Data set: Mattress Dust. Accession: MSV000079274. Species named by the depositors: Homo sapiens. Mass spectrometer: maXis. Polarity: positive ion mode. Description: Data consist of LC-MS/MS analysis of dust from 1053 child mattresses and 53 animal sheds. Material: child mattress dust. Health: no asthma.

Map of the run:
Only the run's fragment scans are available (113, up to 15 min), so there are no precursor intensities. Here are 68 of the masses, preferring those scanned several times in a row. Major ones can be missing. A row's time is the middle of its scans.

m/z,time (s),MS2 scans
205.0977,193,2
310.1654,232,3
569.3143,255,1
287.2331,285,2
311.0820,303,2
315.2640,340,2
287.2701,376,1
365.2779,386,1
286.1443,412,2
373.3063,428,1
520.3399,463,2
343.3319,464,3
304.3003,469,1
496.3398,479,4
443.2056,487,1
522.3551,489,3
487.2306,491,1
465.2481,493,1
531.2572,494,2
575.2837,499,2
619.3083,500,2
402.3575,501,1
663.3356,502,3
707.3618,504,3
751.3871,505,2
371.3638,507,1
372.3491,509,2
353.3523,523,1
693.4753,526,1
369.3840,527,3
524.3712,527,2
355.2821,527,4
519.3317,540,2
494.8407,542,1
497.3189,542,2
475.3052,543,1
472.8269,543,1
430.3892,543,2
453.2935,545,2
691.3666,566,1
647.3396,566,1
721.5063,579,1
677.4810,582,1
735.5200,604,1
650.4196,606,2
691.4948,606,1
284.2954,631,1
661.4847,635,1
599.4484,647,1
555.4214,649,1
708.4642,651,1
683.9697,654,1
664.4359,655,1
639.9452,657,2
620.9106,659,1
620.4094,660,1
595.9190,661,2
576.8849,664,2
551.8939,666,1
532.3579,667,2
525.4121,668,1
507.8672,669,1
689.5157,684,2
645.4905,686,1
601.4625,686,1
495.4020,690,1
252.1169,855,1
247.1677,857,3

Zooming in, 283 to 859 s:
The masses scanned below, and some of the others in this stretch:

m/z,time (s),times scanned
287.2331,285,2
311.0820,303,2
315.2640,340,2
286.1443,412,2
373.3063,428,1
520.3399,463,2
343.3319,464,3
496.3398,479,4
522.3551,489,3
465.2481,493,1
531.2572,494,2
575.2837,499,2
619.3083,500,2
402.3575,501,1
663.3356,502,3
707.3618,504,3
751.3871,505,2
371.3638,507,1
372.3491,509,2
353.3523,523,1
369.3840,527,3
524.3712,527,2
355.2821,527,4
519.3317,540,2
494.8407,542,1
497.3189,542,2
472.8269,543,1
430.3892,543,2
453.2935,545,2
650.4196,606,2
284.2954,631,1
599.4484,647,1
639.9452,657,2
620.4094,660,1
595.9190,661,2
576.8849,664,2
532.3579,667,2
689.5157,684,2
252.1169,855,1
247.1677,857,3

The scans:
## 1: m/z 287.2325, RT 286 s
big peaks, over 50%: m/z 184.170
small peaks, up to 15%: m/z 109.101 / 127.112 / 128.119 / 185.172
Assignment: [M+H]+ of C15H30N2O3, probably carboxymethyl-dimethyl-[3-(octanoylamino)propyl]azanium, CCCCCCCC(=O)NCCC[N+](C)(C)CC(=O)[O-].
Chance of each structure for C15H30N2O3 [M+H]+: carboxymethyl-dimethyl-[3-(octanoylamino)propyl]azanium, CCCCCCCC(=O)NCCC[N+](C)(C)CC(=O)[O-] (82%); something else (18%)
Peaks: 184.170 C11H22NO+ from *CCCNC(=O)CCCCCCC; 127.112 C8H15O+ from *C(=O)CCCCCCC; 109.101 C8H13+

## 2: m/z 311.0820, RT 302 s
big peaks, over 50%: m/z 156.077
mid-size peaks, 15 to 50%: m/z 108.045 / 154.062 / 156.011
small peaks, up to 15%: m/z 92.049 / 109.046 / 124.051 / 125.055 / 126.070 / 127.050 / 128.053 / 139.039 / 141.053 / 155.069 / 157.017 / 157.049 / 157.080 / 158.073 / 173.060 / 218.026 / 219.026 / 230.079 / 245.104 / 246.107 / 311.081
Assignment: [M+H]+ of C12H14N4O4S, probably Sulfadimethoxine, COc1cc(NS(=O)(=O)c2ccc(N)cc2)nc(OC)n1. Likely class: Benzene and substituted derivatives.
Chance of each structure for C12H14N4O4S [M+H]+: Sulfadimethoxine, COc1cc(NS(=O)(=O)c2ccc(N)cc2)nc(OC)n1 (78%); sulphamoprine, COc1cc(OC)nc(NS(=O)(=O)c2ccc(N)cc2)n1 (9%); Sulfadoxine, COc1ncnc(NS(=O)(=O)c2ccc(N)cc2)c1OC (5%); something else (8%)
Peaks: 311.081 C12H15N4O4S+ precursor; 245.104 C12H13N4O2+; 218.026 C11H8NO2S+; 156.077 C6H10N3O2+ from *Nc1cc(OC)nc(OC)n1; 156.011 C6H6NO2S+ from *S(=O)(=O)c1ccc(N)cc1; 155.069 C8H11O3+; 154.062 C6H8N3O2+ from *Nc1cc(OC)nc(OC)n1; 108.045 C6H6NO+; 92.049 C6H6N+ from *c1ccc(N)cc1

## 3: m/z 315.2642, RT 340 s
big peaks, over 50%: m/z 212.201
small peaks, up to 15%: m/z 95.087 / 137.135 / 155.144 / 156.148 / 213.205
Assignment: [M+H]+ of C17H34N2O3; best candidate, uncertain: 2-[3-(decanoylamino)propyl-dimethylazaniumyl]acetate, CCCCCCCCCC(=O)NCCC[N+](C)(C)CC(=O)[O-].
Chance of each structure for C17H34N2O3 [M+H]+: 2-[3-(decanoylamino)propyl-dimethylazaniumyl]acetate, CCCCCCCCCC(=O)NCCC[N+](C)(C)CC(=O)[O-] (54%); something else (46%)
Peaks: 212.201 C13H26NO+; 155.144 C10H19O+

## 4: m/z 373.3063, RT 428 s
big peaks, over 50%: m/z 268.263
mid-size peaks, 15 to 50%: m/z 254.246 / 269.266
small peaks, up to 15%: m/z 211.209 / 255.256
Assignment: Likely CCCCCCCCCCCCCC(=O)NCCN(CCO)CC(=O)O or a close isomer (C20H40N2O4, [M+H]+). This scan alone may not settle the call.
Peaks: 268.263 C17H34NO+; 254.246 C16H32NO+

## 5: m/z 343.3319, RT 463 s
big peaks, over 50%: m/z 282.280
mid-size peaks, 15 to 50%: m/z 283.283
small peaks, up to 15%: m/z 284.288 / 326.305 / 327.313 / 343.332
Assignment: C20H43N2O2+; most likely C20H42N2O2 as [M+H]+. No structure assigned.
Peaks: 343.332 C20H43N2O2+ precursor; 326.305 C20H40NO2+; 282.280 C18H36NO+

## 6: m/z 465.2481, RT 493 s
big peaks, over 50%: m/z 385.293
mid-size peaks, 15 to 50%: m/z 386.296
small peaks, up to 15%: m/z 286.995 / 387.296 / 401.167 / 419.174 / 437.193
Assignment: Tentatively CCCCCCCCCCCCOCCOCCOCCOCCOS(=O)(=O)O or a related isomer (C20H42O8S, [M+Na]+).
Peaks: 385.293 C20H42NaO5+

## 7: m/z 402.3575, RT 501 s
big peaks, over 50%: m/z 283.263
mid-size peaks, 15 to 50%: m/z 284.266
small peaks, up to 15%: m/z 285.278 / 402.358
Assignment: Ion formula probably C23H48NO4+.
Peaks: 402.358 C23H48NO4+ precursor; 285.278 C18H37O2+; 283.263 C18H35O2+

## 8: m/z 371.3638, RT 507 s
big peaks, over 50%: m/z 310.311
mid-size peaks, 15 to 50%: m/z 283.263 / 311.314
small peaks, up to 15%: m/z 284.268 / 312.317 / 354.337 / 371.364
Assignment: C22H47N2O2+; most likely C22H46N2O2 as [M+H]+. No structure assigned.
Peaks: 371.364 C22H47N2O2+ precursor; 354.337 C22H44NO2+; 310.311 C20H40NO+; 283.263 C18H35O2+

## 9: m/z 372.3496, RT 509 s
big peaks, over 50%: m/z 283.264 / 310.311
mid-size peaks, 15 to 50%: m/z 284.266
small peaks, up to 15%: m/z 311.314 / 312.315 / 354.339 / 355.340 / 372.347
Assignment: C22H46NO3+; most likely C22H45NO3 as [M+H]+. No structure assigned.
Chance of each structure for C22H46NO3 [M]+: 2-hexadecanoyloxyethyl-(2-hydroxyethyl)-dimethylazanium, CCCCCCCCCCCCCCCC(=O)OCC[N+](C)(C)CCO (11%); something else (89%)
Peaks: 372.347 C22H46NO3+ precursor; 354.339 C22H44NO2+; 310.311 C20H40NO+; 283.264 C18H35O2+

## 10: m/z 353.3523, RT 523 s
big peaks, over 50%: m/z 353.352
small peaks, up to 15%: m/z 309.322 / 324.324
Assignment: Ion formula probably C22H45N2O+.
Chance of each structure: 2-(2-heptadecyl-4,5-dihydroimidazol-1-yl)ethanol, CCCCCCCCCCCCCCCCCC1=NCCN1CCO as [M+H]+ (39%); 1-(2-heptadecyl-4,5-dihydroimidazol-1-yl)ethanol, CCCCCCCCCCCCCCCCCC1=NCCN1C(C)O as [M+H]+ (7%); CCCCCCCCCCCCCCCC1=NCC[N+]1(CC)CCO as [M]+ (4%); something else (50%)
Peaks: 353.352 C22H45N2O+ precursor; 324.324 C21H42NO+

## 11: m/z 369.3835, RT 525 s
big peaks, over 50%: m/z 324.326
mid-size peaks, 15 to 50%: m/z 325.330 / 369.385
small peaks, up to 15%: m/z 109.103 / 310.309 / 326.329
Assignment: Likely Stearamidopropyl dimethylamine, CCCCCCCCCCCCCCCCCC(=O)NCCCN(C)C or a close isomer (C23H48N2O, [M+H]+). Likely class: Fatty Acyls.
Peaks: 369.385 C23H49N2O+ precursor; 324.326 C21H42NO+; 310.309 C20H40NO+

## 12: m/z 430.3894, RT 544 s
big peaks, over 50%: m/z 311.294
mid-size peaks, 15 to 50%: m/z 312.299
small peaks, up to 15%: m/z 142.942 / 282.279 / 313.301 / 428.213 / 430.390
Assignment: Tentatively bis(2-hydroxyethyl)-methyl-(2-octadecanoyloxyethyl)azanium, CCCCCCCCCCCCCCCCCC(=O)OCC[N+](C)(CCO)CCO or a related isomer (C25H52NO4, [M]+).
Peaks: 430.390 C25H52NO4+ precursor; 311.294 C20H39O2+

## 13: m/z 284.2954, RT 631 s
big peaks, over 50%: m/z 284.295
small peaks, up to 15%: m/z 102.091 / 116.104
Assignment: C18H38NO+; most likely C18H37NO as [M+H]+. No structure assigned. This scan alone may not settle the call.
Chance of each structure for C18H37NO [M+H]+: Dodecanamide, N-hexyl-, CCCCCCCCCCCC(=O)NCCCCCC (22%); N,N-dimethylhexadecanamide, CCCCCCCCCCCCCCCC(=O)N(C)C (3%); N-butyltetradecanamide, CCCCCCCCCCCCCC(=O)NCCCC (3%); something else (72%)
Peaks: 284.295 C18H38NO+ precursor; 102.091 C5H12NO+

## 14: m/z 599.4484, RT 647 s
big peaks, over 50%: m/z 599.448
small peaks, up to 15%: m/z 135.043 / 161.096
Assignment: C32H64NaO8+; most likely C32H64O8 as [M+Na]+. No structure assigned. Another ion of the same compound would help confirm this.
Peaks: 599.448 C32H64NaO8+ precursor; 161.096 C11H13O+

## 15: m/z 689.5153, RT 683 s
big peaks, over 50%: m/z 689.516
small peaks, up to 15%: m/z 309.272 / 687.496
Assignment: Tentatively CCCCCCC=CCCCCCCCC(=O)OC(COC(=O)CCCCCCCCCCCCCCC)COP(=O)(O)OCCC or a related isomer (C38H73O8P, [M+H]+). This scan alone may not settle the call.

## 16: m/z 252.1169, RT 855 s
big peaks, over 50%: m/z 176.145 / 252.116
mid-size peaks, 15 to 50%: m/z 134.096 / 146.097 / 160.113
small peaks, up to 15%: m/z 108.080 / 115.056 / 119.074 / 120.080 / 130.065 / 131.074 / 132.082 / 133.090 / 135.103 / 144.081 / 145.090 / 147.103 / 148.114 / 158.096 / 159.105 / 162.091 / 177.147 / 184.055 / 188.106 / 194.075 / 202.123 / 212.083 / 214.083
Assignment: Formula candidates: C12H18N3OS+ 0.36.

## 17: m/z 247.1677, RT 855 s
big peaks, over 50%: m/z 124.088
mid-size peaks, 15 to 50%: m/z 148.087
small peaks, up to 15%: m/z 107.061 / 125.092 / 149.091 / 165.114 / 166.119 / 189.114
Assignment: Ion formula probably C12H19N6+.
Peaks: 165.114 C8H13N4+; 148.087 C8H10N3+; 124.088 C6H10N3+; 107.061 C6H7N2+

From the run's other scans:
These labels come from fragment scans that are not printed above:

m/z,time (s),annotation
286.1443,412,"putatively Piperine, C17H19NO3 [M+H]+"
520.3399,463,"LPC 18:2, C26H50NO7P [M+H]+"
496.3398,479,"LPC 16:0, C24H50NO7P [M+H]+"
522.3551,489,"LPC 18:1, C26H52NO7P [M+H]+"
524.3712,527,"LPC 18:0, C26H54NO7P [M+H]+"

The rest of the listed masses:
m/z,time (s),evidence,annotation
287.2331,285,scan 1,"likely carboxymethyl-dimethyl-[3-(octanoylamino)propyl]azanium, C15H30N2O3 [M+H]+, usually a lab contaminant"
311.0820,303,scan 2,"likely Sulfadimethoxine, C12H14N4O4S [M+H]+, often an added standard"
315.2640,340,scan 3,"tentatively 2-[3-(decanoylamino)propyl-dimethylazaniumyl]acetate, C17H34N2O3 [M+H]+, usually a lab contaminant"
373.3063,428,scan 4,"likely CCCCCCCCCCCCCC(=O)NCCN(CCO)CC(=O)O or an isomer, C20H40N2O4 [M+H]+, usually a lab contaminant"
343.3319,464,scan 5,probably C20H42N2O2 [M+H]+
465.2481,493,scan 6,"tentatively CCCCCCCCCCCCOCCOCCOCCOCCOS(=O)(=O)O or an isomer, C20H42O8S [M+Na]+, usually a lab contaminant"
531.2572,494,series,"likely a PEG-type polymer or detergent, in a series 44.026 Da apart in neutral mass"
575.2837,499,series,"likely a PEG-type polymer or detergent, in a series 44.026 Da apart in neutral mass"
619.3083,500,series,"likely a PEG-type polymer or detergent, in a series 44.026 Da apart in neutral mass"
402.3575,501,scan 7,tentatively C23H48NO4+
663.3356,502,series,"likely a PEG-type polymer or detergent, in a series 44.026 Da apart in neutral mass"
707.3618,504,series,"likely a PEG-type polymer or detergent, in a series 44.026 Da apart in neutral mass"
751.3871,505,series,"likely a PEG-type polymer or detergent, in a series 44.026 Da apart in neutral mass"
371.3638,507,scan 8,probably C22H46N2O2 [M+H]+
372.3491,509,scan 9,probably C22H45NO3 [M+H]+
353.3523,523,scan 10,tentatively C22H45N2O+
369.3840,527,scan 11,"likely Stearamidopropyl dimethylamine or an isomer, C23H48N2O [M+H]+, usually a lab contaminant"
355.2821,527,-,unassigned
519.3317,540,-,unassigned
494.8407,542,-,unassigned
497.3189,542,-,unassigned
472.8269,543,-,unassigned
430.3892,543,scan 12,"tentatively bis(2-hydroxyethyl)-methyl-(2-octadecanoyloxyethyl)azanium or an isomer, C25H52NO4 [M]+, usually a lab contaminant"
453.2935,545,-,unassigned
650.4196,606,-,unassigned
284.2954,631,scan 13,probably C18H37NO [M+H]+
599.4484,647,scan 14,probably C32H64O8 [M+Na]+
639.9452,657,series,"likely a PEG-type polymer or detergent, in a series 44.026 Da apart in neutral mass"
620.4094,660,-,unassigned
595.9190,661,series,"likely a PEG-type polymer or detergent, in a series 44.026 Da apart in neutral mass"
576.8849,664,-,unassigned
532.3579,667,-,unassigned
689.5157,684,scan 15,"tentatively CCCCCCC=CCCCCCCCC(=O)OC(COC(=O)CCCCCCCCCCCCCCC)COP(=O)(O)OCCC or an isomer, C38H73O8P [M+H]+"
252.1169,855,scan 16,unassigned
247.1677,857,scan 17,tentatively C12H19N6+